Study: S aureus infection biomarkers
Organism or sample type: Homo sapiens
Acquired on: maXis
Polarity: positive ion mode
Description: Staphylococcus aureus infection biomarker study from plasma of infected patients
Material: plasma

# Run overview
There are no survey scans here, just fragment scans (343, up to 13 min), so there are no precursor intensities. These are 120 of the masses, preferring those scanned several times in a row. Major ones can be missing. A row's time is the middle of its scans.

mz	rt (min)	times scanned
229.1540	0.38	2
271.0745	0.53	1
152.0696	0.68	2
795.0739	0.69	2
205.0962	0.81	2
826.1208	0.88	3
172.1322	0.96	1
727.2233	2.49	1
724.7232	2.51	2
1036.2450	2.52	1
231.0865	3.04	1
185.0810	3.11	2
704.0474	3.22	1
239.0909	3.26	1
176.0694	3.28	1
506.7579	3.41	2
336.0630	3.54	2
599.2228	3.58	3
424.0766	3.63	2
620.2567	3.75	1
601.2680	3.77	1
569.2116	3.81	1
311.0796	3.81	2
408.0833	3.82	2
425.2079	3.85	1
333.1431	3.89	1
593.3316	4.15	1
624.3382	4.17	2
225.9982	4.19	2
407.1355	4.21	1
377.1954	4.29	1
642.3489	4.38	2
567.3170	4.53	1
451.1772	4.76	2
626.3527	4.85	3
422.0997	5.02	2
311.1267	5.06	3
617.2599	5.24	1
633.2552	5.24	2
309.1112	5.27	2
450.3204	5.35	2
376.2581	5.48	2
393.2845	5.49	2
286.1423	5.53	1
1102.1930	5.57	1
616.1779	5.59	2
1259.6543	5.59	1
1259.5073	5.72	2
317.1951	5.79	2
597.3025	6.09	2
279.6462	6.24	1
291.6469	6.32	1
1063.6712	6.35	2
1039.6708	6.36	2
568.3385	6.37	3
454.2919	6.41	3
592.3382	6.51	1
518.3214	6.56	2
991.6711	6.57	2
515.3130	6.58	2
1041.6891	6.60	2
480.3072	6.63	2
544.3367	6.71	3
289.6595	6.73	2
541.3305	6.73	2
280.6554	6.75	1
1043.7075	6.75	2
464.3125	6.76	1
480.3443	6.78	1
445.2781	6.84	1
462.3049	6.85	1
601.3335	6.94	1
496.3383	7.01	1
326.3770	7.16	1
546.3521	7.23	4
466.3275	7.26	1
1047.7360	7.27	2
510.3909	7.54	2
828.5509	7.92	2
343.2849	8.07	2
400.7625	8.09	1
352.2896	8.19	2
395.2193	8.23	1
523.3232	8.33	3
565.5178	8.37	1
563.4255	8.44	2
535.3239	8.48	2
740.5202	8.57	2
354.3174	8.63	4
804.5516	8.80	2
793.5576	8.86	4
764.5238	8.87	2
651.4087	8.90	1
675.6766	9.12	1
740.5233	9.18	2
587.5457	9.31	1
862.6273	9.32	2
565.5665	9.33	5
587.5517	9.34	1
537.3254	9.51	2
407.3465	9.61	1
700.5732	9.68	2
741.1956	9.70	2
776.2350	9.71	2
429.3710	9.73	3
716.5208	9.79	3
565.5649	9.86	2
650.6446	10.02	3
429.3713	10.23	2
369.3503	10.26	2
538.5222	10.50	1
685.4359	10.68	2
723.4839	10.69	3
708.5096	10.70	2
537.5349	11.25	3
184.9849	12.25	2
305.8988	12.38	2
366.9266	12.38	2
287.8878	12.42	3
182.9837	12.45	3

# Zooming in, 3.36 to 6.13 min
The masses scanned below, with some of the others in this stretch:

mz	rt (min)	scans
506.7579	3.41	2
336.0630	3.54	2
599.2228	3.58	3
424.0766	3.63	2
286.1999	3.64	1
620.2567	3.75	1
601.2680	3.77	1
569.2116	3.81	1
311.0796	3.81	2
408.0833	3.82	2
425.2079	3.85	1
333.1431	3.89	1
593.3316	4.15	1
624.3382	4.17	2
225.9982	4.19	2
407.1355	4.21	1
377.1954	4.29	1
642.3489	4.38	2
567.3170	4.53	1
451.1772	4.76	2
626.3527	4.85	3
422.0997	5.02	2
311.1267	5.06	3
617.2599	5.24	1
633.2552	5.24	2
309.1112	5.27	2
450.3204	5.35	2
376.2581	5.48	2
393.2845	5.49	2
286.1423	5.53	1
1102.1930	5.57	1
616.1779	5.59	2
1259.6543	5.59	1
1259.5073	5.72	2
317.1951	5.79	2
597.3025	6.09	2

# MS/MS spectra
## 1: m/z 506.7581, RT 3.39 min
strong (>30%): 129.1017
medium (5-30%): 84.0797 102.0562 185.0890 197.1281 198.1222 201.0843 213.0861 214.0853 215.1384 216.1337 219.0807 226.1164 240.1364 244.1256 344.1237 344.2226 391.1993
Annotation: Fragments with one fitting formula: 129.1017 C6H13N2O+, 84.0797 C5H10N+. Possible markers: 84.0797 (lysine or pipecolate immonium).

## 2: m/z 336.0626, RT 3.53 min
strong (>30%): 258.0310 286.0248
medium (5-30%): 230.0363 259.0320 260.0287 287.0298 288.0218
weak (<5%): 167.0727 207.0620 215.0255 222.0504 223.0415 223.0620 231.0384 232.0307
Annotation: [M+H]+ of C16H14ClNO5; best candidate, uncertain: COC(=O)c1c(C)nc(CO)c(C(=O)O)c1-c1ccccc1Cl. Class: Benzene and substituted derivatives.
Chance of each structure for C16H14ClNO5 [M+H]+:
- COC(=O)c1c(C)nc(CO)c(C(=O)O)c1-c1ccccc1Cl, p=0.52
- COC(=O)c1c(CO)nc(C)c(C(=O)O)c1-c1ccccc1Cl (in silico), p=0.06
- not listed, p=0.42
Annotated peaks:
- 230.0363 = C13H9ClNO+
- 258.0310 = C14H9ClNO2+ (loss of C2H6O3)
- 286.0248 = C15H9ClNO3+

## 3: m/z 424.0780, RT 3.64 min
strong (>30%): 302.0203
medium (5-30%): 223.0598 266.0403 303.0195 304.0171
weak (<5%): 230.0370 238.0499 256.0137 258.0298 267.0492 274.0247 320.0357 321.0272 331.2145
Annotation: Tentatively CCOC(=O)c1c(COCC(=O)O)nc(CO)c(C(=O)O)c1-c1ccccc1Cl or a related isomer (C19H18ClNO8, [M+H]+). Class: Benzene and substituted derivatives.
Chance of each structure for C19H18ClNO8 [M+H]+:
- CCOC(=O)c1c(COCC(=O)O)nc(CO)c(C(=O)O)c1-c1ccccc1Cl, p=0.27
- CCOC(=O)c1c(COCC(=O)O)nc(C)c(C(=O)O)c1-c1c(O)cccc1Cl (in silico), p=0.04
- not listed, p=0.69
Annotated peaks:
- 223.0598 = C11H11O5+
- 256.0137 = C14H7ClNO2+
- 258.0298 = C14H9ClNO2+
- 266.0403 = C9H13ClNO6+
- 302.0203 = C15H9ClNO4+

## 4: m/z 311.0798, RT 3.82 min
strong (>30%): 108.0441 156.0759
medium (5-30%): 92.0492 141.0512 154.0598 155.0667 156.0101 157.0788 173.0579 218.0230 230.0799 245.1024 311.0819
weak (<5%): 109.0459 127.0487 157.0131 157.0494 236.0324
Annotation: [M+H]+ of C12H14N4O4S, probably Sulfadimethoxine, COc1cc(NS(=O)(=O)c2ccc(N)cc2)nc(OC)n1. Class: Benzene and substituted derivatives.
Chance of each structure for C12H14N4O4S [M+H]+:
- Sulfadimethoxine, COc1cc(NS(=O)(=O)c2ccc(N)cc2)nc(OC)n1, p=0.79
- sulphamoprine, COc1cc(OC)nc(NS(=O)(=O)c2ccc(N)cc2)n1, p=0.09
- Sulfadoxine, COc1ncnc(NS(=O)(=O)c2ccc(N)cc2)c1OC, p=0.05
- not listed, p=0.07
Annotated peaks:
- 92.0492 = C6H6N+ (*c1ccc(N)cc1)
- 108.0441 = C6H6NO+
- 127.0487 = C5H7N2O2+
- 154.0598 = C6H8N3O2+ (*Nc1cc(OC)nc(OC)n1)
- 156.0101 = C6H6NO2S+ (*S(=O)(=O)c1ccc(N)cc1)
- 156.0759 = C6H10N3O2+ (*Nc1cc(OC)nc(OC)n1)
- 218.0230 = C6H8N3O4S+ (*S(=O)(=O)Nc1cc(OC)nc(OC)n1)
- 245.1024 = C12H13N4O2+ (loss of H2O2S)
- 311.0819 = C12H15N4O4S+ precursor

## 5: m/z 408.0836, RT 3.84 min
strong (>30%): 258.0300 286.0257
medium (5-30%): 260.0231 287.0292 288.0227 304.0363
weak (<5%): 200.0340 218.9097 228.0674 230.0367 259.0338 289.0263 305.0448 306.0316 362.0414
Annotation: Ion C19H19ClNO7+, likely [M+H]+ of C19H18ClNO7; structure open. Class: Benzene and substituted derivatives.
Chance of each structure for C19H18ClNO7 [M+H]+:
- CCOC(=O)c1c(COCC(=O)O)nc(C)c(C(=O)O)c1-c1ccccc1Cl, p=0.50
- not listed, p=0.50
Annotated peaks:
- 258.0300 = C14H9ClNO2+
- 286.0257 = C15H9ClNO3+
- 304.0363 = C15H11ClNO4+

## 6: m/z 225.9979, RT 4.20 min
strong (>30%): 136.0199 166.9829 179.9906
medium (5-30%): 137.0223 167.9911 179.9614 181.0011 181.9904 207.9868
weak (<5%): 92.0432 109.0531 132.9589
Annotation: Ion formula probably C9H8NO2S2+. This spectrum alone may not be enough to confirm it.

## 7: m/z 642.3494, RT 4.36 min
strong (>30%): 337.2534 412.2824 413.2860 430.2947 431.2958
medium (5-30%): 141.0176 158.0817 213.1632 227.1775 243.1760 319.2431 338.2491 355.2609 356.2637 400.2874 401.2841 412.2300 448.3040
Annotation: Tentatively CC(CCC(=O)NCC(=O)O)C1CCC2C3C(O)CC4CC(OC5OC(C(=O)O)C(O)C(O)C5O)CCC4(C)C3CC(O)C12C or a related isomer (C32H51NO12, [M+H]+). Class: Steroids and steroid derivatives.
Chance of each structure for C32H51NO12 [M+H]+:
- CC(CCC(=O)NCC(=O)O)C1CCC2C3C(O)CC4CC(OC5OC(C(=O)O)C(O)C(O)C5O)CCC4(C)C3CC(O)C12C, p=0.39
- CC(CCC(=O)NCC(=O)O)C1CCC2C3C(O)CC4CC(O)CCC4(C)C3CC(OC3OC(C(=O)O)C(O)C(O)C3O)C12C (in silico), p=0.04
- CC(CCC(=O)NCC(=O)O)C1CCC2C3CCC4CC(OC5OC(C(=O)O)C(O)C(O)C5O)CC(O)C4(C)C3CC(O)C12C, p=0.04
- not listed, p=0.53
Annotated peaks:
- 141.0176 = C6H5O4+
- 213.1632 = C16H21+
- 227.1775 = C17H23+
- 355.2609 = C24H35O2+
- 412.2300 = C21H34NO7+
- 412.2824 = C26H38NO3+
- 430.2947 = C26H40NO4+
- 448.3040 = C26H42NO5+

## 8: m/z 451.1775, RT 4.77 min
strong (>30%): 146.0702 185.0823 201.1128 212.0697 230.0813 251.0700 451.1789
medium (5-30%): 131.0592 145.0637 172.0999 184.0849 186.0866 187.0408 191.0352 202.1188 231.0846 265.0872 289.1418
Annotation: Fragments with one fitting formula: 146.0702 C8H8N3+, 131.0592 C8H7N2+.

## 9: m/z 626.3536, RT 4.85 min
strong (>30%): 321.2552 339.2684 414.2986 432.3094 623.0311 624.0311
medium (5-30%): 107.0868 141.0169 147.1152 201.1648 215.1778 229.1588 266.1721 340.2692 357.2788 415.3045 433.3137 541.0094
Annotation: Ion C32H52NO11+, likely [M+H]+ of C32H51NO11; structure open.

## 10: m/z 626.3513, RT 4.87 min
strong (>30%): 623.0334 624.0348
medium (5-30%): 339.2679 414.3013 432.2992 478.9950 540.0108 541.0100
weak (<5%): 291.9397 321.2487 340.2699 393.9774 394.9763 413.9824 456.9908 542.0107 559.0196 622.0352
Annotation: The ion is C32H52NO11+. Much of the strong signal is not assigned to this ion.

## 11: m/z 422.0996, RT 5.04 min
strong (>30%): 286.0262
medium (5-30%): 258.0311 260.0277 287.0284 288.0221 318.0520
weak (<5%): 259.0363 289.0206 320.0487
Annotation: [M+H]+ of C20H20ClNO7, probably O-Des[2-aminoethyl]-O-carboxymethyl dehydroamlodipine, CCOC(=O)c1c(COCC(=O)O)nc(C)c(C(=O)OC)c1-c1ccccc1Cl. Class: Benzene and substituted derivatives.
Chance of each structure for C20H20ClNO7 [M+H]+:
- O-Des[2-aminoethyl]-O-carboxymethyl dehydroamlodipine, CCOC(=O)c1c(COCC(=O)O)nc(C)c(C(=O)OC)c1-c1ccccc1Cl, p=0.88
- not listed, p=0.12
Annotated peaks:
- 258.0311 = C14H9ClNO2+
- 286.0262 = C15H9ClNO3+
- 318.0520 = C16H13ClNO4+

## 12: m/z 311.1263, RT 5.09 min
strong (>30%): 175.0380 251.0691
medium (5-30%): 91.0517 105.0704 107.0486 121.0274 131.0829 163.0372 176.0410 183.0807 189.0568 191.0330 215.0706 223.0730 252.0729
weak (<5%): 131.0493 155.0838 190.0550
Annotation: [M+H]+ of C19H18O4, probably S,R-Warfarin alcohol, CC(O)CC(c1ccccc1)c1c(O)c2ccccc2oc1=O. Class: Coumarins and derivatives.
Chance of each structure for C19H18O4 [M+H]+:
- S,R-Warfarin alcohol, CC(O)CC(c1ccccc1)c1c(O)c2ccccc2oc1=O, p=0.82
- not listed, p=0.18
Annotated peaks:
- 107.0486 = C7H7O+
- 121.0274 = C7H5O2+
- 163.0372 = C9H7O3+ (*c1c(O)c2ccccc2oc1=O)
- 175.0380 = C10H7O3+
- 191.0330 = C10H7O4+
- 223.0730 = C15H11O2+ (loss of C4H8O2)
- 251.0691 = C16H11O3+ (*C(c1ccccc1)c1c(O)c2ccccc2oc1=O)

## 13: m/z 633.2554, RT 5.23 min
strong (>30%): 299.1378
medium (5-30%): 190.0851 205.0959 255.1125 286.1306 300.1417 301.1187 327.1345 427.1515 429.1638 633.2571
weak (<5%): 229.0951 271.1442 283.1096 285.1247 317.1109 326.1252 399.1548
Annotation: Ion formula probably C33H37N4O9+.
Annotated peaks:
- 190.0851 = C11H12NO2+
- 205.0959 = C11H13N2O2+
- 255.1125 = C15H15N2O2+
- 283.1096 = C21H15O+
- 285.1247 = C21H17O+
- 286.1306 = C19H16N3+
- 299.1378 = C17H19N2O3+
- 317.1109 = C16H17N2O5+
- 427.1515 = C27H23O5+
- 429.1638 = C22H25N2O7+
- 633.2571 = C33H37N4O9+ precursor

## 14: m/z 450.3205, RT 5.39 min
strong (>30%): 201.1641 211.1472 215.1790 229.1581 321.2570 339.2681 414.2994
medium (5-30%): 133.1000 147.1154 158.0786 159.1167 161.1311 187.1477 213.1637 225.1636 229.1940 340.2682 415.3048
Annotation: [M+H]+ of C26H43NO5, probably Glycoursodeoxycholic acid, CC(CCC(=O)NCC(=O)O)C1CCC2C3C(O)CC4CC(O)CCC4(C)C3CCC12C. Class: Steroids and steroid derivatives.
Chance of each structure for C26H43NO5 [M+H]+:
- Glycoursodeoxycholic acid, CC(CCC(=O)NCC(=O)O)C1CCC2C3C(O)CC4CC(O)CCC4(C)C3CCC12C, p=0.82
- glycodeoxycholic acid, CC(CCC(=O)NCC(=O)O)C1CCC2C3CCC4CC(O)CCC4(C)C3CC(O)C12C, p=0.03
- not listed, p=0.15
Annotated peaks:
- 133.1000 = C10H13+
- 147.1154 = C11H15+
- 159.1167 = C12H15+
- 161.1311 = C12H17+
- 187.1477 = C14H19+
- 211.1472 = C16H19+
- 213.1637 = C16H21+
- 215.1790 = C16H23+
- 225.1636 = C17H21+
- 229.1581 = C16H21O+
- 229.1940 = C17H25+
- 321.2570 = C24H33+
- 339.2681 = C24H35O+
- 414.2994 = C26H40NO3+ (loss of 2 H2O)

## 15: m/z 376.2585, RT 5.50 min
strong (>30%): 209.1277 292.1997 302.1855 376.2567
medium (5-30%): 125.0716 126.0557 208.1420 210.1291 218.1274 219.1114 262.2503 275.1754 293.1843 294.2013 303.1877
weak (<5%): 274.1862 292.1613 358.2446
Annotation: [M+H]+ of C21H33N3O3; best candidate, uncertain: CC(C)(C)C(=O)Nc1cc(NC(=O)C(C)(C)C)cc(NC(=O)C(C)(C)C)c1.
Chance of each structure for C21H33N3O3 [M+H]+:
- CC(C)(C)C(=O)Nc1cc(NC(=O)C(C)(C)C)cc(NC(=O)C(C)(C)C)c1, p=0.70
- not listed, p=0.30
Annotated peaks:
- 208.1420 = C11H18N3O+
- 209.1277 = C11H17N2O2+
- 218.1274 = C12H16N3O+
- 219.1114 = C12H15N2O2+
- 262.2503 = C18H32N+
- 275.1754 = C16H23N2O2+
- 292.1997 = C16H26N3O2+ (loss of C5H8O)
- 293.1843 = C16H25N2O3+ (loss of C5H9N)
- 302.1855 = C17H24N3O2+ (loss of C4H10O)
- 358.2446 = C21H32N3O2+ (loss of H2O)
- 376.2567 = C21H34N3O3+ precursor

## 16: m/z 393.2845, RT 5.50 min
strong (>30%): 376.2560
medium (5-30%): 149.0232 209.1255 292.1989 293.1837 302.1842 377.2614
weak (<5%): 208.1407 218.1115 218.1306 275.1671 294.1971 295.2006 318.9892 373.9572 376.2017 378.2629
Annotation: Appears at about the same time as scan 15, and together they fit one molecule, C21H33N3O3, as [M+H]+ there and [M+NH4]+ here. [M+NH4]+ of C21H33N3O3; best candidate, uncertain: CC(C)(C)C(=O)Nc1cc(NC(=O)C(C)(C)C)cc(NC(=O)C(C)(C)C)c1. Class: Benzene and substituted derivatives.
Chance of each structure for C21H33N3O3 [M+NH4]+:
- CC(C)(C)C(=O)Nc1cc(NC(=O)C(C)(C)C)cc(NC(=O)C(C)(C)C)c1, p=0.66
- N-[3,5-bis(2-methylbutanoylamino)phenyl]-2-methylbutanamide, CCC(C)C(=O)Nc1cc(NC(=O)C(C)CC)cc(NC(=O)C(C)CC)c1, p=0.05
- not listed, p=0.29
Annotated peaks:
- 149.0232 = C8H5O3+
- 292.1989 = C16H26N3O2+
- 293.1837 = C16H25N2O3+
- 302.1842 = C19H26O3+•
- 376.2560 = C21H34N3O3+ (loss of NH3)

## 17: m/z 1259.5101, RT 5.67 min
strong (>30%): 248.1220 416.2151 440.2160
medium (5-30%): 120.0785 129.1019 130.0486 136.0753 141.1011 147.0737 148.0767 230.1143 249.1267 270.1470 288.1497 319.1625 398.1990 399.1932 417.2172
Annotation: Fragments with one fitting formula: 136.0753 C8H10NO+, 130.0486 C5H8NO3+, 129.1019 C6H13N2O+. Possible markers: 136.0753 (tyrosine immonium).

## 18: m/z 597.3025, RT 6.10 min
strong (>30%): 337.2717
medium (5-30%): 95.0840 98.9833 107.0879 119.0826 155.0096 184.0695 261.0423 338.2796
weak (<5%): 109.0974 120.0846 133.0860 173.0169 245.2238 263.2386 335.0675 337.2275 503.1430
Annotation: A weak lead: LPI 18:2, C27H49O12P, [M+H]+.
Annotated peaks:
- 95.0840 = C7H11+
- 98.9833 = H4O4P+
- 133.0860 = C6H13O3+
- 155.0096 = C3H8O5P+
- 245.2238 = C18H29+
- 337.2717 = C21H37O3+

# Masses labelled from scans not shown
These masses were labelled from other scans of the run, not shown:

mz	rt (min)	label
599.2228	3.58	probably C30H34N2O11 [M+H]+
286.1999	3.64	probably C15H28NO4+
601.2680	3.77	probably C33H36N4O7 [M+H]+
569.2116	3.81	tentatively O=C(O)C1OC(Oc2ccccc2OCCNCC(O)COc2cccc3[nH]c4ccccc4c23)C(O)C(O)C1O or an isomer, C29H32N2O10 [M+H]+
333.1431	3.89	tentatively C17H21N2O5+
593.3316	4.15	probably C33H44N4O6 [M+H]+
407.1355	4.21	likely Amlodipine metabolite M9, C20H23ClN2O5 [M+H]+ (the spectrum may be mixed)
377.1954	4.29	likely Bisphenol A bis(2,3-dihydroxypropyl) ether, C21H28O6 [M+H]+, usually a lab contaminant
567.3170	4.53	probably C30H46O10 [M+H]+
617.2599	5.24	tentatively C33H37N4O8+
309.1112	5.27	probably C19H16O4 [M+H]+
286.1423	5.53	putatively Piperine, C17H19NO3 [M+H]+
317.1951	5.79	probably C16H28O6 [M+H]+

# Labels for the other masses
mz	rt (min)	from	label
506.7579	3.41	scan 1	unknown
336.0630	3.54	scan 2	tentatively COC(=O)c1c(C)nc(CO)c(C(=O)O)c1-c1ccccc1Cl, C16H14ClNO5 [M+H]+
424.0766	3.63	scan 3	tentatively CCOC(=O)c1c(COCC(=O)O)nc(CO)c(C(=O)O)c1-c1ccccc1Cl or an isomer, C19H18ClNO8 [M+H]+
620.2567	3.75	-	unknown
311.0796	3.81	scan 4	likely Sulfadimethoxine, C12H14N4O4S [M+H]+, often an added standard
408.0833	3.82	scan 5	probably C19H18ClNO7 [M+H]+
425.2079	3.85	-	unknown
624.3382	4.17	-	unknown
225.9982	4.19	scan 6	tentatively C9H8NO2S2+
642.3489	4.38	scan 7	tentatively CC(CCC(=O)NCC(=O)O)C1CCC2C3C(O)CC4CC(OC5OC(C(=O)O)C(O)C(O)C5O)CCC4(C)C3CC(O)C12C or an isomer, C32H51NO12 [M+H]+
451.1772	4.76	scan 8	unknown
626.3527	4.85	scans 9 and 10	probably C32H51NO11 [M+H]+
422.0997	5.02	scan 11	likely O-Des[2-aminoethyl]-O-carboxymethyl dehydroamlodipine, C20H20ClNO7 [M+H]+
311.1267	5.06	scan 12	likely S,R-Warfarin alcohol, C19H18O4 [M+H]+
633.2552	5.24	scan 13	tentatively C33H37N4O9+
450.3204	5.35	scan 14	likely Glycoursodeoxycholic acid, C26H43NO5 [M+H]+
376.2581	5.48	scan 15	tentatively CC(C)(C)C(=O)Nc1cc(NC(=O)C(C)(C)C)cc(NC(=O)C(C)(C)C)c1, C21H33N3O3 [M+H]+, usually a lab contaminant
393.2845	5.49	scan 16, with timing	probably [M+NH4]+ of the molecule that gives 376.2581 (C21H33N3O3), usually a lab contaminant
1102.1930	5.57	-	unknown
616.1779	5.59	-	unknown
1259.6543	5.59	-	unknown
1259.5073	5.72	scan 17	unknown
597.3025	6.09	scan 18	tentatively LPI 18:2, C27H49O12P [M+H]+

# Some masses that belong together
- At 5.48 min, 2 masses probably come from one molecule, tentatively CC(C)(C)C(=O)Nc1cc(NC(=O)C(C)(C)C)cc(NC(=O)C(C)(C)C)c1 (C21H33N3O3), usually a lab contaminant: 376.2581 [M+H]+ and 393.2845 [M+NH4]+.